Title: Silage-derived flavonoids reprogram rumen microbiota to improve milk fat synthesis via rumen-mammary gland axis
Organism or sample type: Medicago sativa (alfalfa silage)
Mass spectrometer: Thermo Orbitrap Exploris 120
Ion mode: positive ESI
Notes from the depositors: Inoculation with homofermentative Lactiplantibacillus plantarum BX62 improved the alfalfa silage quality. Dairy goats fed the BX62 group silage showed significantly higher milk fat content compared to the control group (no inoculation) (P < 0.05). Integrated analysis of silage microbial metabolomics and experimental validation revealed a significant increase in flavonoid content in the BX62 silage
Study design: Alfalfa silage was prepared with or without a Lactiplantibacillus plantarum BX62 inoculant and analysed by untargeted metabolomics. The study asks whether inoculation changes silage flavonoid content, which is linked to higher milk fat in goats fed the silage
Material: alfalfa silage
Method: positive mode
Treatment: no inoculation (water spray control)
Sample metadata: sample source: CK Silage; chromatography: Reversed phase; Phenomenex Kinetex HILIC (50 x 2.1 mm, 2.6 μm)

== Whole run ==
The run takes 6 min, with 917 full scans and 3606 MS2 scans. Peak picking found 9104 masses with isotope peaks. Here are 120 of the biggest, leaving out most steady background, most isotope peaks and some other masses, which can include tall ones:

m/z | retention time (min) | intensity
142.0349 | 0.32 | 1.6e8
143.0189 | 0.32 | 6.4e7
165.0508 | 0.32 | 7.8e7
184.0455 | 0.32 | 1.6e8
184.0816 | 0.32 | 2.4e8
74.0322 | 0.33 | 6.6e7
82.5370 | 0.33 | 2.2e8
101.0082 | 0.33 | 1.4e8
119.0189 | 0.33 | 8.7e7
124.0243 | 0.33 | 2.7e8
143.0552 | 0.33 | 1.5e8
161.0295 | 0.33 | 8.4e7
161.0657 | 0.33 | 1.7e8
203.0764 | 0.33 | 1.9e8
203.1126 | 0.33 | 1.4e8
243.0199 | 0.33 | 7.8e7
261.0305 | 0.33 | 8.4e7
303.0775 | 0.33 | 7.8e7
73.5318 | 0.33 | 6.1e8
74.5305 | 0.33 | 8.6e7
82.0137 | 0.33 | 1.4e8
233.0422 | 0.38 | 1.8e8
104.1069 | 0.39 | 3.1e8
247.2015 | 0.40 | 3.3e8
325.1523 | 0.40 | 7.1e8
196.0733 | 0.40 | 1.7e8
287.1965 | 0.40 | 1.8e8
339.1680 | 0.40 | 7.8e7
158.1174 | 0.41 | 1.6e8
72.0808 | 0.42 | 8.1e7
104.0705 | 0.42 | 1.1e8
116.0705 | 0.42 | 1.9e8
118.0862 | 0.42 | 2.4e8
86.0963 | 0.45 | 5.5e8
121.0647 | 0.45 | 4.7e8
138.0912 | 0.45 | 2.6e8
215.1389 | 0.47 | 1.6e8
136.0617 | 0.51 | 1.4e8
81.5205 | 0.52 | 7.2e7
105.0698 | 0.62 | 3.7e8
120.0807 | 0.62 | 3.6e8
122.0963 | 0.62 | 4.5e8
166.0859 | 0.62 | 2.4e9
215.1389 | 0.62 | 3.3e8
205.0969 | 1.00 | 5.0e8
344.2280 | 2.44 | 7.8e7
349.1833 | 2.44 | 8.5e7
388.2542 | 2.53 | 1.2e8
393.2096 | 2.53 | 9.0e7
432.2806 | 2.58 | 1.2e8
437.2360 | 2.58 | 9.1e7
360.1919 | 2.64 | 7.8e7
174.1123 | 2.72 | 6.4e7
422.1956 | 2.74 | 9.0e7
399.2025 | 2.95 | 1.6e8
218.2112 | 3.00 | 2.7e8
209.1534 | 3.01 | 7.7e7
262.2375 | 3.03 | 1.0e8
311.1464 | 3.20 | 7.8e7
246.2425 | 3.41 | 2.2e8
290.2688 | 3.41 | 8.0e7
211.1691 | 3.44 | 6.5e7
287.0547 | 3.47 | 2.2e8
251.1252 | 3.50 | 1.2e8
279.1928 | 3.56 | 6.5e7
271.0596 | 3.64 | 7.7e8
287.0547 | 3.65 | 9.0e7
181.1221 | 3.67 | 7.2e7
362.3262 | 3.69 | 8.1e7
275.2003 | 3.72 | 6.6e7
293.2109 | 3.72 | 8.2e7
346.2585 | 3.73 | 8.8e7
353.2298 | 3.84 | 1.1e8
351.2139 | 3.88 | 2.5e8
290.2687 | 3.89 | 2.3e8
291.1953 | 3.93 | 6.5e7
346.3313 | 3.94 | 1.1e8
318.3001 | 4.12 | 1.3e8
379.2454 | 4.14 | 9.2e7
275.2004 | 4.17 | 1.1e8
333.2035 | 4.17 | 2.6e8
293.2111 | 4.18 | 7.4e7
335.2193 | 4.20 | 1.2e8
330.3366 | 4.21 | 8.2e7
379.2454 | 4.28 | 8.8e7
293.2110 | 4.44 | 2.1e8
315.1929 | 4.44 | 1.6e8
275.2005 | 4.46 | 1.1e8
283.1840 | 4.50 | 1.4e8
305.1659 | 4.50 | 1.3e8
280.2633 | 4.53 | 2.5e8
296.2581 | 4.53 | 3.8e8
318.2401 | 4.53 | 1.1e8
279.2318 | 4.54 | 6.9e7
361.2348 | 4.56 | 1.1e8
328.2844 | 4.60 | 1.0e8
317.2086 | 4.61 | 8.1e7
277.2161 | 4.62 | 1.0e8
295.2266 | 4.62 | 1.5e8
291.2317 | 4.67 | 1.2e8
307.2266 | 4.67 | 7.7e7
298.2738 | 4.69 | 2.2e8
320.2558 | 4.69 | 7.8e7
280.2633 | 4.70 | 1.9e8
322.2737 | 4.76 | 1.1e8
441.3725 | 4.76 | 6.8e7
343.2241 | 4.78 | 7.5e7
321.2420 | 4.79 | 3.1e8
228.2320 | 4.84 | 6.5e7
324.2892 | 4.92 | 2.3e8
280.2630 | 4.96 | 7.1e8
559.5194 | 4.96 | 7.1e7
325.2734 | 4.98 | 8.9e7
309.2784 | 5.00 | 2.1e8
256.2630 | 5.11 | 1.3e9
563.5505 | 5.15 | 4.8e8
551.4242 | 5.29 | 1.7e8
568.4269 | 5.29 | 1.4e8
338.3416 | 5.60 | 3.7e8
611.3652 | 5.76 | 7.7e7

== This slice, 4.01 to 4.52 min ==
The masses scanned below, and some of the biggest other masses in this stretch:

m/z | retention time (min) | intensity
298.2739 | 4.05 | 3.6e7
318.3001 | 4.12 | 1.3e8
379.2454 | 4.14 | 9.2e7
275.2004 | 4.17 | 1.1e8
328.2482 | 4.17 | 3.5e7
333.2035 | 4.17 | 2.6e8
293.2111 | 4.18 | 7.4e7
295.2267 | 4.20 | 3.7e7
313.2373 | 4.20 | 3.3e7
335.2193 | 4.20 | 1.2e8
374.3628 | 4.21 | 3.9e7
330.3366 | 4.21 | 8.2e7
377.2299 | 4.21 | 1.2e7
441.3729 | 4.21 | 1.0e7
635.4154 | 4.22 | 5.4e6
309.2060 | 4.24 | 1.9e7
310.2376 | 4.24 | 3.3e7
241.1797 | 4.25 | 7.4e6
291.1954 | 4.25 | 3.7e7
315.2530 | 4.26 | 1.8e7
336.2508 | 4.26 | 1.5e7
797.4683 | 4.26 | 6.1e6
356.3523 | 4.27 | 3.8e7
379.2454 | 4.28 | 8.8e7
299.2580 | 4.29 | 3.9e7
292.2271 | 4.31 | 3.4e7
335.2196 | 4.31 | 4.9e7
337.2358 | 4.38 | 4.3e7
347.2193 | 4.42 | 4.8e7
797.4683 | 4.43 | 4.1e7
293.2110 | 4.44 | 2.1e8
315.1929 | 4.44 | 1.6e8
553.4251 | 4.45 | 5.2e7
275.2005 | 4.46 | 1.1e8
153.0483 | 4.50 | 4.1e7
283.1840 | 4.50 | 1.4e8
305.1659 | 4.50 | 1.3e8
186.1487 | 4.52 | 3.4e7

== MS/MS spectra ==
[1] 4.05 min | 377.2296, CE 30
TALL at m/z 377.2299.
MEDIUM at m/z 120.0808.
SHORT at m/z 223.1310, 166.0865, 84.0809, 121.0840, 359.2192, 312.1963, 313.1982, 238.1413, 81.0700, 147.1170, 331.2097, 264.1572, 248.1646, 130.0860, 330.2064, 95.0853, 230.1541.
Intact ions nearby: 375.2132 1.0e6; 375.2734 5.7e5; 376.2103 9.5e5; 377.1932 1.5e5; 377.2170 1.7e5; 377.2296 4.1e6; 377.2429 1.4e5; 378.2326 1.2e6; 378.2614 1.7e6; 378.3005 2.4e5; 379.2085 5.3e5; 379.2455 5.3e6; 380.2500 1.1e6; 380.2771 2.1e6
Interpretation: Losses from the precursor: H2O to 359.2192. Small ions: 166.0865 C9H12NO2+, 147.1170 C11H15+, 130.0860 C6H12NO2+, 120.0808 C8H10N+, 95.0853 C7H11+, 84.0809 C5H10N+, 81.0700 C6H9+. Often a marker: 120.0808 (phenylalanine immonium), 84.0809 (lysine or pipecolate immonium); isomers are possible. No formula scored well. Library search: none.

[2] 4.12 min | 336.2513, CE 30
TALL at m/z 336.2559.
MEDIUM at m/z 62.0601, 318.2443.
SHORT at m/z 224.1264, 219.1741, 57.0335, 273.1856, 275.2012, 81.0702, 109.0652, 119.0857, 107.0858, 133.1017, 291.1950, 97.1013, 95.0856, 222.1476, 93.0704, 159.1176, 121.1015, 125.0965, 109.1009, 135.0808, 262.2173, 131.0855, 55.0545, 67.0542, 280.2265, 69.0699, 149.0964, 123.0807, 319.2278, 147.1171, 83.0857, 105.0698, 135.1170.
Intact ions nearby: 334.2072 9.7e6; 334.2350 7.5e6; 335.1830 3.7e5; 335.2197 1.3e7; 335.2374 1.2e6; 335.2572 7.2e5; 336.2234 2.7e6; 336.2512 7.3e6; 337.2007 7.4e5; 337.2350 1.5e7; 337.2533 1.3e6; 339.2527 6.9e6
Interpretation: Small ions: 135.1170 C10H15+, 135.0808 C9H11O+, 133.1017 C10H13+, 131.0855 C10H11+, 125.0965 C8H13O+, 123.0807 C8H11O+, 121.1015 C9H13+, 119.0857 C9H11+, 109.1009 C8H13+, 109.0652 C7H9O+, 107.0858 C8H11+, 105.0698 C8H9+, 97.1013 C7H13+, 95.0856 C7H11+, 93.0704 C7H9+, 83.0857 C6H11+, 81.0702 C6H9+, 69.0699 C5H9+, 67.0542 C5H7+, 62.0601 C2H8NO+, 57.0335 C3H5O+, 55.0545 C4H7+. No formula scored well. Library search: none.

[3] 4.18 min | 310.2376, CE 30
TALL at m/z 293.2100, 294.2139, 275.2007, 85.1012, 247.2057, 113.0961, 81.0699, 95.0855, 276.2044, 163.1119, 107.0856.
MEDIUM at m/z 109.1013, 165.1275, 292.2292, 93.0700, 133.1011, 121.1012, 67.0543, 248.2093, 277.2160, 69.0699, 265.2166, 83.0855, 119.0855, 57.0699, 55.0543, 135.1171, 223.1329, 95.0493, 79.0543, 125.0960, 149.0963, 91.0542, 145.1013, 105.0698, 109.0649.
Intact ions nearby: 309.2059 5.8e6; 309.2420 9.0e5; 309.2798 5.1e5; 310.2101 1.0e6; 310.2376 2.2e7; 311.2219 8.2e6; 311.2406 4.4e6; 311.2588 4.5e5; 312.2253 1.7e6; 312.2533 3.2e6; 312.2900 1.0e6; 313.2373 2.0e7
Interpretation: Composition C18H32NO3+; not identified further. Confidence 0.99.
Peak formulas, by exact mass:
m/z 55.0543 C4H7+
m/z 57.0699 C4H9+
m/z 67.0543 C5H7+
m/z 69.0699 C5H9+
m/z 79.0543 C6H7+
m/z 81.0699 C6H9+
m/z 83.0855 C6H11+
m/z 85.1012 C6H13+
m/z 91.0542 C7H7+
m/z 93.0700 C7H9+
m/z 95.0493 C6H7O+
m/z 95.0855 C7H11+
m/z 105.0698 C8H9+
m/z 107.0856 C8H11+
m/z 109.0649 C7H9O+
m/z 109.1013 C8H13+
m/z 113.0961 C7H13O+
m/z 119.0855 C9H11+
m/z 121.1012 C9H13+
m/z 125.0960 C8H13O+
m/z 133.1011 C10H13+
m/z 135.1171 C10H15+
m/z 145.1013 C11H13+
m/z 149.0963 C10H13O+
m/z 163.1119 C11H15O+
m/z 165.1275 C11H17O+
m/z 223.1329 C13H19O3+
m/z 247.2057 C17H27O+
m/z 265.2166 C17H29O2+
m/z 275.2007 C18H27O2+

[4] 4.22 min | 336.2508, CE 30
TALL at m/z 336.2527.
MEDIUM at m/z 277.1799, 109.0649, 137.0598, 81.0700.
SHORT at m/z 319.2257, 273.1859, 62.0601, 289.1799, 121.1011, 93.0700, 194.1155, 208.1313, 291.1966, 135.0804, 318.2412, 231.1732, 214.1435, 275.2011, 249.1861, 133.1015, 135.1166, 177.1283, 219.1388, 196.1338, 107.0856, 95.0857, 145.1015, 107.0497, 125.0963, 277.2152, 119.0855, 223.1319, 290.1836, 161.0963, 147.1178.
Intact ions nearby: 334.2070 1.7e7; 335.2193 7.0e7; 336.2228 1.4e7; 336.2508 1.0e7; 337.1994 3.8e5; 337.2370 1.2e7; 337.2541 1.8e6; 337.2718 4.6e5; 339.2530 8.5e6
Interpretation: Composition C18H35NNaO3+; not identified further. Another ion of the same compound would help confirm this. Confidence 0.98. The spectrum may be mixed.
Peak formulas, by exact mass:
m/z 62.0601 C2H8NO+
m/z 81.0700 C6H9+
m/z 93.0700 C7H9+
m/z 95.0857 C7H11+
m/z 107.0497 C7H7O+
m/z 107.0856 C8H11+
m/z 109.0649 C7H9O+
m/z 119.0855 C9H11+
m/z 121.1011 C9H13+
m/z 125.0963 C8H13O+
m/z 133.1015 C10H13+
m/z 135.0804 C9H11O+
m/z 135.1166 C10H15+
m/z 137.0598 C8H9O2+
m/z 145.1015 C11H13+
m/z 147.1178 C11H15+
m/z 161.0963 C11H13O+
m/z 177.1283 C12H17O+
m/z 194.1155 C9H17NNaO2+
m/z 196.1338 C11H18NO2+
m/z 208.1313 C10H19NNaO2+
m/z 214.1435 C11H20NO3+
m/z 318.2412 C18H33NNaO2+
m/z 336.2527 precursor

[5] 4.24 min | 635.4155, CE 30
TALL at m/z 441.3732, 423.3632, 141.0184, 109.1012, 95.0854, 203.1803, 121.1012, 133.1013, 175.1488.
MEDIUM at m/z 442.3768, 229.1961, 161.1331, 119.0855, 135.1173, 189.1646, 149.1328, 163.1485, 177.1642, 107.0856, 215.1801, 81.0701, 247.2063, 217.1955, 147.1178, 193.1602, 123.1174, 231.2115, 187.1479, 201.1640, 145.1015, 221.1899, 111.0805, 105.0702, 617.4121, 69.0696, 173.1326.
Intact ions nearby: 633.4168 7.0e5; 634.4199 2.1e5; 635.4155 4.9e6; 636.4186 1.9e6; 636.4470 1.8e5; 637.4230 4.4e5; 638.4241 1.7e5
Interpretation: Likely formula C36H58O9 ([M+H]+, ion C36H59O9+). Confidence 0.71.
Peak formulas, by exact mass:
m/z 69.0696 C5H9+
m/z 81.0701 C6H9+
m/z 95.0854 C7H11+
m/z 105.0702 C8H9+
m/z 107.0856 C8H11+
m/z 109.1012 C8H13+
m/z 111.0805 C7H11O+
m/z 119.0855 C9H11+
m/z 121.1012 C9H13+
m/z 123.1174 C9H15+
m/z 133.1013 C10H13+
m/z 135.1173 C10H15+
m/z 141.0184 C6H5O4+
m/z 145.1015 C11H13+
m/z 147.1178 C11H15+
m/z 149.1328 C11H17+
m/z 161.1331 C12H17+
m/z 163.1485 C12H19+
m/z 173.1326 C13H17+
m/z 175.1488 C13H19+
m/z 177.1642 C13H21+
m/z 187.1479 C14H19+
m/z 189.1646 C14H21+
m/z 201.1640 C15H21+
m/z 203.1803 C15H23+
m/z 215.1801 C16H23+
m/z 217.1955 C16H25+
m/z 221.1899 C15H25O+
m/z 229.1961 C17H25+
m/z 231.2115 C17H27+
m/z 247.2063 C17H27O+
m/z 423.3632 C30H47O+
m/z 441.3732 C30H49O2+

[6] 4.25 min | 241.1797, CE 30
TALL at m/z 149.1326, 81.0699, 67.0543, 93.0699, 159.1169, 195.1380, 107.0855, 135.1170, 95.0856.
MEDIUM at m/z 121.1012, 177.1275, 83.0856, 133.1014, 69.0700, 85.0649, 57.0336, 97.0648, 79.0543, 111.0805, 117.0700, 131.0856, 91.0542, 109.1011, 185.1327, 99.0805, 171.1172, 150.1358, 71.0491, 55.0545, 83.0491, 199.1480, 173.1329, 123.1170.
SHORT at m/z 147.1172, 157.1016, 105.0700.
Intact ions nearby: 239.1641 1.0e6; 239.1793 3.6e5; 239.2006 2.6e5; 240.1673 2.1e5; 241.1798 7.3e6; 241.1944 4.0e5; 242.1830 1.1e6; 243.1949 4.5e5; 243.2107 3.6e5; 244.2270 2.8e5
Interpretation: A weak lead: FA 12:2;O ethyl ester, C14H24O3, [M+H]+. Confidence 0.57.
Peak formulas, by exact mass:
m/z 55.0545 C4H7+
m/z 57.0336 C3H5O+
m/z 67.0543 C5H7+
m/z 69.0700 C5H9+
m/z 71.0491 C4H7O+
m/z 79.0543 C6H7+
m/z 81.0699 C6H9+
m/z 83.0491 C5H7O+
m/z 83.0856 C6H11+
m/z 85.0649 C5H9O+
m/z 91.0542 C7H7+
m/z 93.0699 C7H9+
m/z 95.0856 C7H11+
m/z 97.0648 C6H9O+
m/z 99.0805 C6H11O+
m/z 105.0700 C8H9+
m/z 107.0855 C8H11+
m/z 109.1011 C8H13+
m/z 111.0805 C7H11O+
m/z 117.0700 C9H9+
m/z 121.1012 C9H13+
m/z 123.1170 C9H15+
m/z 131.0856 C10H11+
m/z 135.1170 C10H15+
m/z 147.1172 C11H15+
m/z 149.1326 C11H17+
m/z 157.1016 C12H13+
m/z 159.1169 C12H15+
m/z 171.1172 C13H15+
m/z 173.1329 C13H17+
m/z 177.1275 C12H17O+
m/z 195.1380 C12H19O2+

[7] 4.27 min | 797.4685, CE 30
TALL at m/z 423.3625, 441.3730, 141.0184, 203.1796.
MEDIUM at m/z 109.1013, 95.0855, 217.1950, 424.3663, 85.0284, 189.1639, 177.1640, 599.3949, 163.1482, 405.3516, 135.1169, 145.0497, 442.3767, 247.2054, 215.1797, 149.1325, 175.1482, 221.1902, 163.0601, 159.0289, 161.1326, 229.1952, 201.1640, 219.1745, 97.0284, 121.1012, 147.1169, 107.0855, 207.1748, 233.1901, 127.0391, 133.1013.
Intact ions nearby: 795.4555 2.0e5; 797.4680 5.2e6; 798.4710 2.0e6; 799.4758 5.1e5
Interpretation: Tentatively Soyasaponin III, CC1(C)CC(O)C2(C)CCC3(C)C(=CCC4C5(C)CCC(OC6OC(C(=O)O)C(O)C(O)C6OC6OC(CO)C(O)C(O)C6O)C(C)(CO)C5CCC43C)C2C1 or a related isomer (C42H68O14, [M+H]+). Confidence 0.67. Likely class: Prenol lipids.
Peak formulas, by exact mass:
m/z 85.0284 C4H5O2+
m/z 95.0855 C7H11+
m/z 97.0284 C5H5O2+
m/z 107.0855 C8H11+
m/z 109.1013 C8H13+
m/z 121.1012 C9H13+
m/z 127.0391 C6H7O3+
m/z 133.1013 C10H13+
m/z 135.1169 C10H15+
m/z 141.0184 C6H5O4+
m/z 145.0497 C6H9O4+
m/z 147.1169 C11H15+
m/z 149.1325 C11H17+
m/z 159.0289 C6H7O5+
m/z 161.1326 C12H17+
m/z 163.0601 C6H11O5+
m/z 163.1482 C12H19+
m/z 175.1482 C13H19+
m/z 177.1640 C13H21+
m/z 189.1639 C14H21+
m/z 201.1640 C15H21+
m/z 203.1796 C15H23+
m/z 207.1748 C14H23O+
m/z 215.1797 C16H23+
m/z 217.1950 C16H25+
m/z 219.1745 C15H23O+
m/z 221.1902 C15H25O+
m/z 229.1952 C17H25+
m/z 233.1901 C16H25O+
m/z 247.2054 C17H27O+
m/z 405.3516 C30H45+
m/z 423.3625 C30H47O+
m/z 441.3730 C30H49O2+
m/z 599.3949 C36H55O7+

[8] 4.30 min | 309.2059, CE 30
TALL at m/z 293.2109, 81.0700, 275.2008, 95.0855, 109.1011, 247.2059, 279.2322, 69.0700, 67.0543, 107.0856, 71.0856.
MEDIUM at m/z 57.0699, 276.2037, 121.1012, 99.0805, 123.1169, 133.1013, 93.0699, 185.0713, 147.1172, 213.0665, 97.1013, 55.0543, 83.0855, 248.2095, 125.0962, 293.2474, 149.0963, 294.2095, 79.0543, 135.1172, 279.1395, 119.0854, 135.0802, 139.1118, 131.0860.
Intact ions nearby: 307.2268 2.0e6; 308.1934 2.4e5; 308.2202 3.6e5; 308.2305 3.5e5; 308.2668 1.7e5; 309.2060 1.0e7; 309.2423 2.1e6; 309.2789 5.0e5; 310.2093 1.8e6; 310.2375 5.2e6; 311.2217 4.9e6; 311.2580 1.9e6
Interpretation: Composition C18H29O4+; not identified further. Confidence 0.99.
Peak formulas, by exact mass:
m/z 55.0543 C4H7+
m/z 57.0699 C4H9+
m/z 67.0543 C5H7+
m/z 69.0700 C5H9+
m/z 71.0856 C5H11+
m/z 79.0543 C6H7+
m/z 81.0700 C6H9+
m/z 83.0855 C6H11+
m/z 93.0699 C7H9+
m/z 95.0855 C7H11+
m/z 97.1013 C7H13+
m/z 99.0805 C6H11O+
m/z 107.0856 C8H11+
m/z 109.1011 C8H13+
m/z 119.0854 C9H11+
m/z 121.1012 C9H13+
m/z 123.1169 C9H15+
m/z 125.0962 C8H13O+
m/z 131.0860 C10H11+
m/z 133.1013 C10H13+
m/z 135.0802 C9H11O+
m/z 135.1172 C10H15+
m/z 139.1118 C9H15O+
m/z 147.1172 C11H15+
m/z 149.0963 C10H13O+
m/z 247.2059 C17H27O+

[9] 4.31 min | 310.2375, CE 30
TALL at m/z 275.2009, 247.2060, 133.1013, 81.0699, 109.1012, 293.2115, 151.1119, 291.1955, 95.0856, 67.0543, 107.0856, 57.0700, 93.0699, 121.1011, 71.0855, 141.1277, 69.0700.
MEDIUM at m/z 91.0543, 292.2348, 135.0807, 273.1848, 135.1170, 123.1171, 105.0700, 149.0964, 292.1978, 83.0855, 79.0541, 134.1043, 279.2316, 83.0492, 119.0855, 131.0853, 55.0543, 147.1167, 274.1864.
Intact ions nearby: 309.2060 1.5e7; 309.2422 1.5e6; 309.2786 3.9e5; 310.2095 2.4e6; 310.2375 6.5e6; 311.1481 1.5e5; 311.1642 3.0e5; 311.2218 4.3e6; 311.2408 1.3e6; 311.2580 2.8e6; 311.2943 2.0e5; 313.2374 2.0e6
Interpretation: Composition C18H32NO3+; not identified further. Confidence 0.99.
Peak formulas, by exact mass:
m/z 55.0543 C4H7+
m/z 57.0700 C4H9+
m/z 67.0543 C5H7+
m/z 69.0700 C5H9+
m/z 71.0855 C5H11+
m/z 79.0541 C6H7+
m/z 81.0699 C6H9+
m/z 83.0492 C5H7O+
m/z 83.0855 C6H11+
m/z 91.0543 C7H7+
m/z 93.0699 C7H9+
m/z 95.0856 C7H11+
m/z 105.0700 C8H9+
m/z 107.0856 C8H11+
m/z 109.1012 C8H13+
m/z 119.0855 C9H11+
m/z 121.1011 C9H13+
m/z 123.1171 C9H15+
m/z 131.0853 C10H11+
m/z 133.1013 C10H13+
m/z 135.0807 C9H11O+
m/z 135.1170 C10H15+
m/z 141.1277 C9H17O+
m/z 147.1167 C11H15+
m/z 149.0964 C10H13O+
m/z 151.1119 C10H15O+
m/z 247.2060 C17H27O+
m/z 275.2009 C18H27O2+
m/z 293.2115 C18H29O3+

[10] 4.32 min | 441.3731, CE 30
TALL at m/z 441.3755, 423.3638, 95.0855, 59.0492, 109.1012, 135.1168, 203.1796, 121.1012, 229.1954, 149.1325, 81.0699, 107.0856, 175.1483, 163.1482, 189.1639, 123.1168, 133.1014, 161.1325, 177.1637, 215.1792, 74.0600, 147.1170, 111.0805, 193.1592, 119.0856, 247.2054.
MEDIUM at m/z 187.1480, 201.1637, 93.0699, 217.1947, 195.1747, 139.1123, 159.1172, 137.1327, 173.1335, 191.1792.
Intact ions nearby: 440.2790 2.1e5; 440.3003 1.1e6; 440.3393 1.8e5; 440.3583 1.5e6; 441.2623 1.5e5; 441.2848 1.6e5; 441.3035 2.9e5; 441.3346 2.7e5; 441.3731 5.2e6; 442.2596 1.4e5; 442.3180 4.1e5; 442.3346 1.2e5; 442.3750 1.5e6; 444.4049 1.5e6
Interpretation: Losses from the precursor: H2O to 423.3638. Small ions: 163.1482 C12H19+, 161.1325 C12H17+, 159.1172 C12H15+, 149.1325 C11H17+, 147.1170 C11H15+, 139.1123 C9H15O+, 137.1327 C10H17+, 135.1168 C10H15+, 133.1014 C10H13+, 123.1168 C9H15+, 121.1012 C9H13+, 119.0856 C9H11+, 111.0805 C7H11O+, 109.1012 C8H13+, 107.0856 C8H11+, 95.0855 C7H11+, 93.0699 C7H9+, 81.0699 C6H9+, 74.0600 C3H8NO+, 59.0492 C3H7O+. No formula scored well. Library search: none.

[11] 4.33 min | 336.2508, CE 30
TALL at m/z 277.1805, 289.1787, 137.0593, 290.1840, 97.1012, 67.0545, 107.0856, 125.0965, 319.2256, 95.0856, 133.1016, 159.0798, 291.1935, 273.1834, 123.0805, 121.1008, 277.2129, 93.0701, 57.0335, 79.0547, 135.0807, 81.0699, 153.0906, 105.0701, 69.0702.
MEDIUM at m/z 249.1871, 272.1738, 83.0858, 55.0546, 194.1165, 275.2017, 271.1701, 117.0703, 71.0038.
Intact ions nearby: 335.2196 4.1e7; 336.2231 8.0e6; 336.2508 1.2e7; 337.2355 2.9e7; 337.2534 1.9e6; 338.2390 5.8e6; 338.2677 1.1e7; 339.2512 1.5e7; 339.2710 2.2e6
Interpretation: Losses from the precursor: C2H7N to 291.1935. Small ions: 135.0807 C9H11O+, 133.1016 C10H13+, 125.0965 C8H13O+, 123.0805 C8H11O+, 121.1008 C9H13+, 117.0703 C9H9+, 107.0856 C8H11+, 105.0701 C8H9+, 97.1012 C7H13+, 95.0856 C7H11+, 93.0701 C7H9+, 83.0858 C6H11+, 81.0699 C6H9+, 79.0547 C6H7+, 69.0702 C5H9+, 67.0545 C5H7+, 57.0335 C3H5O+, 55.0546 C4H7+. No formula scored well. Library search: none.

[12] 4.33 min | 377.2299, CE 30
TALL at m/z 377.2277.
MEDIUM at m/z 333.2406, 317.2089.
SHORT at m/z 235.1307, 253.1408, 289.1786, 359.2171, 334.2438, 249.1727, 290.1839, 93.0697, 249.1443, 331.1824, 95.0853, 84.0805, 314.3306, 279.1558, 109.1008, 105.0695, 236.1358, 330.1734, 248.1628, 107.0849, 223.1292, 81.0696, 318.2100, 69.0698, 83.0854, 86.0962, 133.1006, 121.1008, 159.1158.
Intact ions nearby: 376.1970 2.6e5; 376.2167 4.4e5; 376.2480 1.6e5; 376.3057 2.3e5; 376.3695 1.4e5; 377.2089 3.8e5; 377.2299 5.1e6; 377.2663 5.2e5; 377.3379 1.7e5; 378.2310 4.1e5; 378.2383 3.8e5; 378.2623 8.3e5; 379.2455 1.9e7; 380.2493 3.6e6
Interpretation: Losses from the precursor: CO2 to 333.2406, C2H4O2 to 317.2089. Small ions: 109.1008 C8H13+, 105.0695 C8H9+, 95.0853 C7H11+, 93.0697 C7H9+, 84.0805 C5H10N+, 81.0696 C6H9+, 69.0698 C5H9+. Formula candidates: C20H34NaO5+ 0.19. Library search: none.

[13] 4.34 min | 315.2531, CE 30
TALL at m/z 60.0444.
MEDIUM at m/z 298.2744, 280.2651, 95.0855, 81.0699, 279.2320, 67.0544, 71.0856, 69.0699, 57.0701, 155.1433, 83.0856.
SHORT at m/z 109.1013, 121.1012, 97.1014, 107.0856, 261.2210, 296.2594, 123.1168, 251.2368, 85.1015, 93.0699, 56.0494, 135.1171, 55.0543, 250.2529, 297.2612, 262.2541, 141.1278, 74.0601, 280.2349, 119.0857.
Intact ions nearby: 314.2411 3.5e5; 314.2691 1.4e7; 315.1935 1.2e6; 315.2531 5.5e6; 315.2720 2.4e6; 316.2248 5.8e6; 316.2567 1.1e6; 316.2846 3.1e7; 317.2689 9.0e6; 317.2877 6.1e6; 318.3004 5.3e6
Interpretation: Composition C18H35O4+; not identified further. Another ion of the same compound would help confirm this. Much of the strong signal is not assigned to this ion.

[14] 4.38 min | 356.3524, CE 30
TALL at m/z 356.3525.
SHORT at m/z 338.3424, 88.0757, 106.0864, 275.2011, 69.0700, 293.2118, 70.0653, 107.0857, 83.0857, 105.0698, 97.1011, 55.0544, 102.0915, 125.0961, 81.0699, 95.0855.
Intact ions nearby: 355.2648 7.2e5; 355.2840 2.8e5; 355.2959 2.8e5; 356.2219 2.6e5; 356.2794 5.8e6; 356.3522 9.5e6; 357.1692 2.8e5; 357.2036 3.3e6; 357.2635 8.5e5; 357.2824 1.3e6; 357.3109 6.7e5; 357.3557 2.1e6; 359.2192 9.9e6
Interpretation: Tentatively n-oleyldiethanolamine, CCCCCCCCC=CCCCCCCCCN(CCO)CCO or a related isomer (C22H45NO2, [M+H]+). Confidence 0.68.
Peak formulas, by exact mass:
m/z 55.0544 C4H7+
m/z 69.0700 C5H9+
m/z 70.0653 C4H8N+
m/z 81.0699 C6H9+
m/z 83.0857 C6H11+
m/z 88.0757 C4H10NO+
m/z 95.0855 C7H11+
m/z 97.1011 C7H13+
m/z 102.0915 C5H12NO+
m/z 105.0698 C8H9+
m/z 106.0864 C4H12NO2+
m/z 107.0857 C8H11+
m/z 125.0961 C8H13O+
m/z 338.3424 C22H44NO+
m/z 356.3525 precursor

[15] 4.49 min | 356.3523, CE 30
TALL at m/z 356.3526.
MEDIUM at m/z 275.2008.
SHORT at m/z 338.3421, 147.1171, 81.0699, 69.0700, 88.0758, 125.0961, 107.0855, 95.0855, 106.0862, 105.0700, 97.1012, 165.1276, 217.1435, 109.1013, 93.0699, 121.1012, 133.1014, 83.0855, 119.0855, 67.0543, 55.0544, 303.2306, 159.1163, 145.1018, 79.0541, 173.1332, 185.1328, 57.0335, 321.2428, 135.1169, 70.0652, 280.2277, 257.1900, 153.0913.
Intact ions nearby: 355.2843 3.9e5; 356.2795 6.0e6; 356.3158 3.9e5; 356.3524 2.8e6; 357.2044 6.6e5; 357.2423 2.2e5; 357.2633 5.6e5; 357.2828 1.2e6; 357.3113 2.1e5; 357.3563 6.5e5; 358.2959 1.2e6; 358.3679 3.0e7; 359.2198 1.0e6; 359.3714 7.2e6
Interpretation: Ion formula probably C22H46NO2+. A better scan would help confirm this. Confidence 0.83. The spectrum may be mixed.
Peak formulas, by exact mass:
m/z 55.0544 C4H7+
m/z 57.0335 C3H5O+
m/z 67.0543 C5H7+
m/z 69.0700 C5H9+
m/z 70.0652 C4H8N+
m/z 79.0541 C6H7+
m/z 81.0699 C6H9+
m/z 83.0855 C6H11+
m/z 88.0758 C4H10NO+
m/z 93.0699 C7H9+
m/z 95.0855 C7H11+
m/z 97.1012 C7H13+
m/z 105.0700 C8H9+
m/z 106.0862 C4H12NO2+
m/z 107.0855 C8H11+
m/z 109.1013 C8H13+
m/z 119.0855 C9H11+
m/z 121.1012 C9H13+
m/z 125.0961 C8H13O+
m/z 133.1014 C10H13+
m/z 135.1169 C10H15+
m/z 147.1171 C11H15+
m/z 165.1276 C11H17O+
m/z 338.3421 C22H44NO+
m/z 356.3526 precursor

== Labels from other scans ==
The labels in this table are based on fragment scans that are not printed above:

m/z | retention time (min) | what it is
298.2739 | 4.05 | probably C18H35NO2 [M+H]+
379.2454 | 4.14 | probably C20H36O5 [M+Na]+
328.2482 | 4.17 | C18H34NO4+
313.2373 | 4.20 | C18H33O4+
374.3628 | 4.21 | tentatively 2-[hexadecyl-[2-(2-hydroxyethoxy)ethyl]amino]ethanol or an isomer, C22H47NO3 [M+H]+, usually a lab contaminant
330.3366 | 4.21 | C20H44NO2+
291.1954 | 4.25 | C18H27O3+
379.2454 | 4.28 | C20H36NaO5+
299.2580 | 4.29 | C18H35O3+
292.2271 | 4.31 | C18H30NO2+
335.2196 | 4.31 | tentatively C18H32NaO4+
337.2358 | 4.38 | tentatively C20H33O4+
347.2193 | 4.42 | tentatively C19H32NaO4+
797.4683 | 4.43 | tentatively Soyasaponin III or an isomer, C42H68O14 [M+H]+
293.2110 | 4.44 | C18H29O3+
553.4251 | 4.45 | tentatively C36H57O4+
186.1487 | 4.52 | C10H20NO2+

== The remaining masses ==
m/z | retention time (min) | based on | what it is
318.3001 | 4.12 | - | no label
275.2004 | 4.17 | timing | probably [M+H-2H2O]+ of the molecule that gives 328.2482 (C18H30O4)
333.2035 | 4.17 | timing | probably [M+Na]+ of the molecule that gives 328.2482 (C18H30O4)
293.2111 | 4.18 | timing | probably [M+H-H2O]+ of the molecule that gives 328.2482 (C18H30O4)
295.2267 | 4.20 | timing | probably [M+H-H2O]+ of the molecule that gives 313.2373 (C18H32O4)
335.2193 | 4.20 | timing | probably [M+Na]+ of the molecule that gives 313.2373 (C18H32O4)
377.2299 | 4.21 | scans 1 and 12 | no label
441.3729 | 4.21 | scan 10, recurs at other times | no label (perhaps background, or a peak's tail)
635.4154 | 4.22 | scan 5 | probably C36H58O9 [M+H]+
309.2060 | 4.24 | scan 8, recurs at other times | C18H29O4+ (perhaps background, or a peak's tail)
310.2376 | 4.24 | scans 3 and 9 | C18H32NO3+
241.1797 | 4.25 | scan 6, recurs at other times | tentatively FA 12:2;O ethyl ester, C14H24O3 [M+H]+ (perhaps background, or a peak's tail)
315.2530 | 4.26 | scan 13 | probably C18H35O4+ (the spectrum may be mixed)
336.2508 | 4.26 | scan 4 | probably C18H35NNaO3+ (the spectrum may be mixed)
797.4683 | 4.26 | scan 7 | tentatively Soyasaponin III or an isomer, C42H68O14 [M+H]+
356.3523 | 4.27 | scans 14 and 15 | tentatively n-oleyldiethanolamine or an isomer, C22H45NO2 [M+H]+, usually a lab contaminant
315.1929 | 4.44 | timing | probably [M+Na]+ of the molecule that gives 293.2110 (C18H28O3)
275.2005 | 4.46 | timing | probably [M+H-H2O]+ of the molecule that gives 293.2110 (C18H28O3)
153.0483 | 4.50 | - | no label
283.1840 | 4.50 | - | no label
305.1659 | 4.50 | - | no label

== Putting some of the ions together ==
- At 4.17 min, 4 masses probably come from one molecule, C18H30O4: 328.2482 [M+NH4]+, 333.2035 [M+Na]+, 293.2111 [M+H-H2O]+ and 275.2004 [M+H-2H2O]+.
- At 4.20 min, 3 masses probably come from one molecule, C18H32O4: 313.2373 [M+H]+, 335.2193 [M+Na]+ and 295.2267 [M+H-H2O]+.
- At 4.44 min, 3 masses probably come from one molecule, C18H28O3: 293.2110 [M+H]+, 315.1929 [M+Na]+ and 275.2005 [M+H-H2O]+.